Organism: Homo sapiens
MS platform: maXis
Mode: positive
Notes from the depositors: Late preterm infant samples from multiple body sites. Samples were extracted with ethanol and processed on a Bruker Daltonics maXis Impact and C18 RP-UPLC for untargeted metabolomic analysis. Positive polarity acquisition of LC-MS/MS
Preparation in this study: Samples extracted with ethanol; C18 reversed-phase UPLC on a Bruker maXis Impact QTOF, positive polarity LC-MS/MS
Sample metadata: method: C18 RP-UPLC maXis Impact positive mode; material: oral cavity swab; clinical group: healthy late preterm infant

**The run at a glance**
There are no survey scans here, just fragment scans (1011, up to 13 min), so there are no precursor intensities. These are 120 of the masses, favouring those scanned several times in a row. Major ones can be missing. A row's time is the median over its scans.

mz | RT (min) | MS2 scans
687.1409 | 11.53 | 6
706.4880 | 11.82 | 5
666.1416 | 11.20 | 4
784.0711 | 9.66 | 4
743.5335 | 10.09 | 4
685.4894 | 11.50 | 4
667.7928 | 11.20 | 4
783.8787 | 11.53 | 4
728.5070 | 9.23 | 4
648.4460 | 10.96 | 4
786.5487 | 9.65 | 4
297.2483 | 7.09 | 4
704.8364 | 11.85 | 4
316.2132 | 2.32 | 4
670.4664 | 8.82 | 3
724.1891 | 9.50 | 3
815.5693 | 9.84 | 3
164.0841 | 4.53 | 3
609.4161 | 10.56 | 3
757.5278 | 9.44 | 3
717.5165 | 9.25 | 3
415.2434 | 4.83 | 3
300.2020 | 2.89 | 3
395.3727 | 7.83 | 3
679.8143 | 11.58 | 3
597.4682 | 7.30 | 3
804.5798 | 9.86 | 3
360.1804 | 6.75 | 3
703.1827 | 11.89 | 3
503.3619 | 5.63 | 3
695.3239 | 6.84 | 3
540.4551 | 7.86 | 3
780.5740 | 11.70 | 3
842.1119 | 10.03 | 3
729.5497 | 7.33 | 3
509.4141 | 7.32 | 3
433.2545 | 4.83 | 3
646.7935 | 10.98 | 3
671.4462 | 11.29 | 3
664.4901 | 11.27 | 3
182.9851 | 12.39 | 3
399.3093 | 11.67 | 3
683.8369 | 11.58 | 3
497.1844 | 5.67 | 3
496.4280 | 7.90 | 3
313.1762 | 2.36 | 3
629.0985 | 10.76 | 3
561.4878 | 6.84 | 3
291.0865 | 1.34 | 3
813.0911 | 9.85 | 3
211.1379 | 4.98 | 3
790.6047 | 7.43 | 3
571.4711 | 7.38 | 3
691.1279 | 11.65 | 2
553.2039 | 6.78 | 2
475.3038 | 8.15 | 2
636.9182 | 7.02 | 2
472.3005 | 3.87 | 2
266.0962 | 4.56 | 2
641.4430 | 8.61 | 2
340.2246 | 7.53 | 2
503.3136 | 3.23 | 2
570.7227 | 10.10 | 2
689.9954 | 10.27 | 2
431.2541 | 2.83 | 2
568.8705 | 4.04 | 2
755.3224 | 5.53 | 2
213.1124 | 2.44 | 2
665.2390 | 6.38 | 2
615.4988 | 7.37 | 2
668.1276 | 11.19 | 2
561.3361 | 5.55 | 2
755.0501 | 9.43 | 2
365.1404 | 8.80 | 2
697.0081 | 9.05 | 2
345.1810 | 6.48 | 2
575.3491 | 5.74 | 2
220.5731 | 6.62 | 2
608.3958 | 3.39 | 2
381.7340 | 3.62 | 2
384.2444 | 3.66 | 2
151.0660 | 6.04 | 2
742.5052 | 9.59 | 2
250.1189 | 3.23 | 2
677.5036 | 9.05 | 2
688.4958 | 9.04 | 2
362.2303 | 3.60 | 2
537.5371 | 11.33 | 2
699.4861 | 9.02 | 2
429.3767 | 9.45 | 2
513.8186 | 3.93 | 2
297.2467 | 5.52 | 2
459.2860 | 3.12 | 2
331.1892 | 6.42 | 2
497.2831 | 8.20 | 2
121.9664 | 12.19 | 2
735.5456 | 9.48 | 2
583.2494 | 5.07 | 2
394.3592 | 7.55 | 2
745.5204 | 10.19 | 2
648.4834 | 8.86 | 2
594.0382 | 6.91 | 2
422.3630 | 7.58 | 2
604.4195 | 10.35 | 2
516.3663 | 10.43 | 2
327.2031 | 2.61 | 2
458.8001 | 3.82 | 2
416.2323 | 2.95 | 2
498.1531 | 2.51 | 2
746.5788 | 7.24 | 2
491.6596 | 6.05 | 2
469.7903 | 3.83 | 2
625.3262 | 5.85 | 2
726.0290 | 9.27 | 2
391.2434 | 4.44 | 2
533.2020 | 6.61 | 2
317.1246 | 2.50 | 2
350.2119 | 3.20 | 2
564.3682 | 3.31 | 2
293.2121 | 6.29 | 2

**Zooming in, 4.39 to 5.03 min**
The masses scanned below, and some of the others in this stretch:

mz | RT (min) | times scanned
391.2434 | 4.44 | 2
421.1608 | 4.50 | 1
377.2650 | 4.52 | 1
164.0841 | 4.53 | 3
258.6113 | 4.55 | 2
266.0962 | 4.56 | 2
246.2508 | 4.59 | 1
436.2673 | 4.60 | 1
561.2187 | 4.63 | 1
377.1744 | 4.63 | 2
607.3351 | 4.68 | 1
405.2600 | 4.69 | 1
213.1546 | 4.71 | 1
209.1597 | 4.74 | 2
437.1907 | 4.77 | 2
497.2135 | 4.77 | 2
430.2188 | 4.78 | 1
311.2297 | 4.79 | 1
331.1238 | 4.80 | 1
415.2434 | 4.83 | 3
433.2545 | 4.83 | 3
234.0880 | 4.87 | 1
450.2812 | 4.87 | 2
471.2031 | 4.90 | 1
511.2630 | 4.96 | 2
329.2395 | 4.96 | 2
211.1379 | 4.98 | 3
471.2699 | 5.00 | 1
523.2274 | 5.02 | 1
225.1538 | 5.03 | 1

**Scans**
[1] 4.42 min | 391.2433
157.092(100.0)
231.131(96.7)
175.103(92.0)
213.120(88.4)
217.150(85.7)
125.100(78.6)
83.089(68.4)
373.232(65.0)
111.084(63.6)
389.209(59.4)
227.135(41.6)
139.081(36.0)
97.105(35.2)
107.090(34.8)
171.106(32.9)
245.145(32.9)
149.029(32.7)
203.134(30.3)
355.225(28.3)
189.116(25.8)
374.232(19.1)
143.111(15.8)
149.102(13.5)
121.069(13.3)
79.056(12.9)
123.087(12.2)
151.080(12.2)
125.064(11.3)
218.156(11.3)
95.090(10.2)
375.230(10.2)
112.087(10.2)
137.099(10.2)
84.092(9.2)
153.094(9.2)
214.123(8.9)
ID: Ion formula probably C21H36NaO5+. This spectrum alone may not be enough to confirm it. Much of the strong signal is not assigned to this ion.

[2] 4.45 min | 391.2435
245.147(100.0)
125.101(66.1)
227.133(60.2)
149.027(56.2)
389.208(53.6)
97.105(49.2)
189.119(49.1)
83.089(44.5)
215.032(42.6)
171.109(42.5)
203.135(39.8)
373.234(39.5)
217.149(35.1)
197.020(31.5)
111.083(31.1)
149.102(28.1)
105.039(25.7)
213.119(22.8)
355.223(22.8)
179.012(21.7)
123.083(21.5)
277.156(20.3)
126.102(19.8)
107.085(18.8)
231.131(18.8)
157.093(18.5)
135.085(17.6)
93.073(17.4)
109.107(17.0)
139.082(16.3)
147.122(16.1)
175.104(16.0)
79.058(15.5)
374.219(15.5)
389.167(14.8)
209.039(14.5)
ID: Ion formula probably C21H36NaO5+. Another ion of the same compound would help confirm this. Much of the strong signal is not assigned to this ion.

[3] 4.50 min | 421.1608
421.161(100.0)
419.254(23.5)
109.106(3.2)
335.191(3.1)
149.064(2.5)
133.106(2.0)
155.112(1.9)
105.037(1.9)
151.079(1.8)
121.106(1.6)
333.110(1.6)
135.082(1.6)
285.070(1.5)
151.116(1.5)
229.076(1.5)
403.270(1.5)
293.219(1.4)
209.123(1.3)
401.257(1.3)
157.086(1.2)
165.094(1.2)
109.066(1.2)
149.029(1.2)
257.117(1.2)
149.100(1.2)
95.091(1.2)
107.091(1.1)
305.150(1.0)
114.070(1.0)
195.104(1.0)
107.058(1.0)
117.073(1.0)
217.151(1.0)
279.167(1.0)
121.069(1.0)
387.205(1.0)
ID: Ion formula probably C23H26NaO6+. Another ion of the same compound would help confirm this.

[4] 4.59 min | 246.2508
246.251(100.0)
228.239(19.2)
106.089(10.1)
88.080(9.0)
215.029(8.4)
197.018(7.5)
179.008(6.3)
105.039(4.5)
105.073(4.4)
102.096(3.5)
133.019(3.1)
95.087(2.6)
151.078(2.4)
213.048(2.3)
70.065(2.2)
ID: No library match. No confident formula.

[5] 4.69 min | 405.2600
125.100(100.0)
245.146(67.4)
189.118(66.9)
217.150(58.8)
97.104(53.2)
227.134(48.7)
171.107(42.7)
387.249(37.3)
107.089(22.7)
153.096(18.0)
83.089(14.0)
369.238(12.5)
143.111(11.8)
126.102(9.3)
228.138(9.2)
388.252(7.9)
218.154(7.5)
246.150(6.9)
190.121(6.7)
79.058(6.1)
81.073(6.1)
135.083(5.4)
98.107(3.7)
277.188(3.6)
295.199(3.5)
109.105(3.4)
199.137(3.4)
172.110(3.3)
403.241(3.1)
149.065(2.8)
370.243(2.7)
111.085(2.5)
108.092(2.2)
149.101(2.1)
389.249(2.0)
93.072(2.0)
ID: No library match. No confident formula. Neutral losses: H2O to 387.249, 2 H2O to 369.238.

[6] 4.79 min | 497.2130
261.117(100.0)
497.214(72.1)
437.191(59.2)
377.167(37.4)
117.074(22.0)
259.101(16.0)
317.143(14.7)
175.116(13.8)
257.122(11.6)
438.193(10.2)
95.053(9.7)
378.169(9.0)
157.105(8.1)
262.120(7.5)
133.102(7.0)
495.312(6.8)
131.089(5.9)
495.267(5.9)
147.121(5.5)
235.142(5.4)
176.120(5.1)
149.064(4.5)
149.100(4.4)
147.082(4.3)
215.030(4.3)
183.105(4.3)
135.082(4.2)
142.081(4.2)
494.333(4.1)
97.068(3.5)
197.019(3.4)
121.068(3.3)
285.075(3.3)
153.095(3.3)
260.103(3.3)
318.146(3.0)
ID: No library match. No confident formula. Neutral losses: C2H4O2 to 437.191. By mass alone: 133.102 C10H13+.

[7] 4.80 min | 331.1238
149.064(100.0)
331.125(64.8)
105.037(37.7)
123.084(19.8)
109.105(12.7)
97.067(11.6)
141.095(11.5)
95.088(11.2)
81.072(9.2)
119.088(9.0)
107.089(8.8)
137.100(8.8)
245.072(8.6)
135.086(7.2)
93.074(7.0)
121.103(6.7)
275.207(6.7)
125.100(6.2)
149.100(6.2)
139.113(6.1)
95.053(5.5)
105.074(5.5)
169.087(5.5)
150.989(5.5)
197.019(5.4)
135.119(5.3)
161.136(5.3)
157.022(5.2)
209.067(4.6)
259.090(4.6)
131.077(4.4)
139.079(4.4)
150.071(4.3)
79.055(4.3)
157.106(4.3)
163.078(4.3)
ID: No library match. No confident formula. By mass alone: 139.113 C9H15O+, 121.103 C9H13+.

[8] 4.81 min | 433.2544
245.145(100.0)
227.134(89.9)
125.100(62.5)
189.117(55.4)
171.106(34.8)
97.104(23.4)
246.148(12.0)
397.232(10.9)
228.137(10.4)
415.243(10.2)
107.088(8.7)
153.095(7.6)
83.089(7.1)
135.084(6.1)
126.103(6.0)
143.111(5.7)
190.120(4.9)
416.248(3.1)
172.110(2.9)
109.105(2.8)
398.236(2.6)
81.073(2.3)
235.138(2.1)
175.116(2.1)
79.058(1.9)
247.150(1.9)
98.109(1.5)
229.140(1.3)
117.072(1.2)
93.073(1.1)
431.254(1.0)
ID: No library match. No confident formula. Neutral losses: H2O to 415.243, 2 H2O to 397.232.

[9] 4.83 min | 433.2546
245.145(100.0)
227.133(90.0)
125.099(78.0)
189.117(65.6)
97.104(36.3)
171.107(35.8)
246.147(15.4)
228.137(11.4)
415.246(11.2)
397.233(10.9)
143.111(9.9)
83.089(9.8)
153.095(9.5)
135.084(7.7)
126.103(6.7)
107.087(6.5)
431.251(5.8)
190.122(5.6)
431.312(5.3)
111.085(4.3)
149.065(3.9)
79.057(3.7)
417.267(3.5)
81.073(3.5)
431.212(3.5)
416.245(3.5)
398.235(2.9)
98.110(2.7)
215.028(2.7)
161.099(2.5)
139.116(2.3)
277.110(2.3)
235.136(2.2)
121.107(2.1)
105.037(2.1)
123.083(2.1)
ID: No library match. No confident formula. Neutral losses: H2O to 415.246, 2 H2O to 397.233. By mass alone: 107.087 C8H11+.

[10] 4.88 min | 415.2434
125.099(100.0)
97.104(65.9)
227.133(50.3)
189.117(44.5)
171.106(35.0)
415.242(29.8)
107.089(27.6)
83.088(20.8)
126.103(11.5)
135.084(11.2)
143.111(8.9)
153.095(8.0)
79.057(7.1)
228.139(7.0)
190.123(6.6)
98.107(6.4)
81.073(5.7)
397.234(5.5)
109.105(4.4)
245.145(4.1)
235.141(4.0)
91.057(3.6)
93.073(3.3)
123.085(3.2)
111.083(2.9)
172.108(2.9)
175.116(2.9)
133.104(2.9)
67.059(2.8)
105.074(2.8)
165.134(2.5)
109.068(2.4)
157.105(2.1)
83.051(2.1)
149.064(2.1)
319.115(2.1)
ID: Ion formula probably C23H36NaO5+. Another ion of the same compound would help confirm this. Much of the strong signal is not assigned to this ion.

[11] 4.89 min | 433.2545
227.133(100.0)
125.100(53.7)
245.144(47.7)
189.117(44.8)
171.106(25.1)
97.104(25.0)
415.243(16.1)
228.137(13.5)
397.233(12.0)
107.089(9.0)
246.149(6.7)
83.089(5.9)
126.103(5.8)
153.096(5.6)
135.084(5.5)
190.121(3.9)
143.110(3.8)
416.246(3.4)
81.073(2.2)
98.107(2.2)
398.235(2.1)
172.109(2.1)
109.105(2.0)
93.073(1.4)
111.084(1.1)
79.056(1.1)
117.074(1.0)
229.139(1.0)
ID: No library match. No confident formula. Neutral losses: H2O to 415.243, 2 H2O to 397.233.

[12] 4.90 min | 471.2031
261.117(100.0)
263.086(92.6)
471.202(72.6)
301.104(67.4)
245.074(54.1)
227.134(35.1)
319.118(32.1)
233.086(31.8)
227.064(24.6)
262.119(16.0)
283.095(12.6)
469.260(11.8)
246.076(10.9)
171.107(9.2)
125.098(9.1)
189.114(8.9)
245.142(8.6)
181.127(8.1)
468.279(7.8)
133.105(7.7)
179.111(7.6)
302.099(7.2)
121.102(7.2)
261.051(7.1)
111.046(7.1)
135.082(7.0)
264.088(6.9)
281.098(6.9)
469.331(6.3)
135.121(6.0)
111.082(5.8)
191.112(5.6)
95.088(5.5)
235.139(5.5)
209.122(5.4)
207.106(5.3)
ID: Ion formula probably C24H32NaO8+. A better scan would help confirm this. Much of the strong signal is not assigned to this ion.

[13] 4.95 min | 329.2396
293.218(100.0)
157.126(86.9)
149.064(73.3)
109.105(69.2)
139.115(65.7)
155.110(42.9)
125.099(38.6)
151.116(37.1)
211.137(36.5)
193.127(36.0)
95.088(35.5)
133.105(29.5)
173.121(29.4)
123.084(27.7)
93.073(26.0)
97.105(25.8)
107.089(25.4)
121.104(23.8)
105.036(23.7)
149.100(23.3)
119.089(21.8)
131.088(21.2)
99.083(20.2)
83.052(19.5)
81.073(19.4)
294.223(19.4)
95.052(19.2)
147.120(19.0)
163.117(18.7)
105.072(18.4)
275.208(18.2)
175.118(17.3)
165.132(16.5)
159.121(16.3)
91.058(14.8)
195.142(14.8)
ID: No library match. No confident formula. Neutral losses: 2 H2O to 293.218, 3 H2O to 275.208.

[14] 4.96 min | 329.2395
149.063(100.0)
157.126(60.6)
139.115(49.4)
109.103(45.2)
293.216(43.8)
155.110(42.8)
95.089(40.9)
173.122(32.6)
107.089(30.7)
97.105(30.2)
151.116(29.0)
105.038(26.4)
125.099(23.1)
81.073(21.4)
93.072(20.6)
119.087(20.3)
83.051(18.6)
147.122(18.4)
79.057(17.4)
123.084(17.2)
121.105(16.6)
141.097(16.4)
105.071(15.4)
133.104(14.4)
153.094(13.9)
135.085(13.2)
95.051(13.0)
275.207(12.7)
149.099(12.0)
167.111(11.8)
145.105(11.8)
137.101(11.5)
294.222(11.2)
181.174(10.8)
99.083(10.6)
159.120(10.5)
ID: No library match. No confident formula. Neutral losses: 3 H2O to 275.207. By mass alone: 119.087 C9H11+, 105.071 C8H9+, 95.051 C6H7O+.

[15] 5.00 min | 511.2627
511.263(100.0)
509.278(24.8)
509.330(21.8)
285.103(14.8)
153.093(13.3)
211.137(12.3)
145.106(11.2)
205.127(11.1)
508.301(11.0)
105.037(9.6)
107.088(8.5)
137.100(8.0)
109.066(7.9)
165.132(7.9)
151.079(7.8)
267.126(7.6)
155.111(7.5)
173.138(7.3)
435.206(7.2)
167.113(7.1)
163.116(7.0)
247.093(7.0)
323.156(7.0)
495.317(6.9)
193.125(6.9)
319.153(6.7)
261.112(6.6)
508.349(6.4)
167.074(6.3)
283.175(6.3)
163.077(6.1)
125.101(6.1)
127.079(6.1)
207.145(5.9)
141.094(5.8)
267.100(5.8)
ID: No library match. No confident formula. By mass alone: 109.066 C7H9O+.

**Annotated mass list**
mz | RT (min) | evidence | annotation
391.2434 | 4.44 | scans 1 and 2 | tentatively C21H36NaO5+ (the spectrum may be mixed)
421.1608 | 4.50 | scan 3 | tentatively C23H26NaO6+
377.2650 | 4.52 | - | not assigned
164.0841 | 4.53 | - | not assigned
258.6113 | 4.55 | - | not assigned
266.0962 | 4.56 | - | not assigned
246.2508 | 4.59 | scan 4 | not assigned
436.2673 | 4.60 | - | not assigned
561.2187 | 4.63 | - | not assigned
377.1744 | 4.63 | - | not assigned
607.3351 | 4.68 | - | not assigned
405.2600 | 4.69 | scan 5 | not assigned
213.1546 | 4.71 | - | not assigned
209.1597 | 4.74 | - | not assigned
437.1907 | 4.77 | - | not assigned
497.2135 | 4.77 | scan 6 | not assigned
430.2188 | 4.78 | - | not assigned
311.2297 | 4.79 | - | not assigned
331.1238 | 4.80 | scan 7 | not assigned
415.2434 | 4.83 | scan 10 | tentatively C23H36NaO5+ (the spectrum may be mixed)
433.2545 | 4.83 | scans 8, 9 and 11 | not assigned
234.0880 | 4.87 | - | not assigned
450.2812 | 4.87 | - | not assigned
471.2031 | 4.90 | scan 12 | tentatively C24H32NaO8+ (the spectrum may be mixed)
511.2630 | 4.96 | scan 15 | not assigned
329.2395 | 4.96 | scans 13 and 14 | not assigned
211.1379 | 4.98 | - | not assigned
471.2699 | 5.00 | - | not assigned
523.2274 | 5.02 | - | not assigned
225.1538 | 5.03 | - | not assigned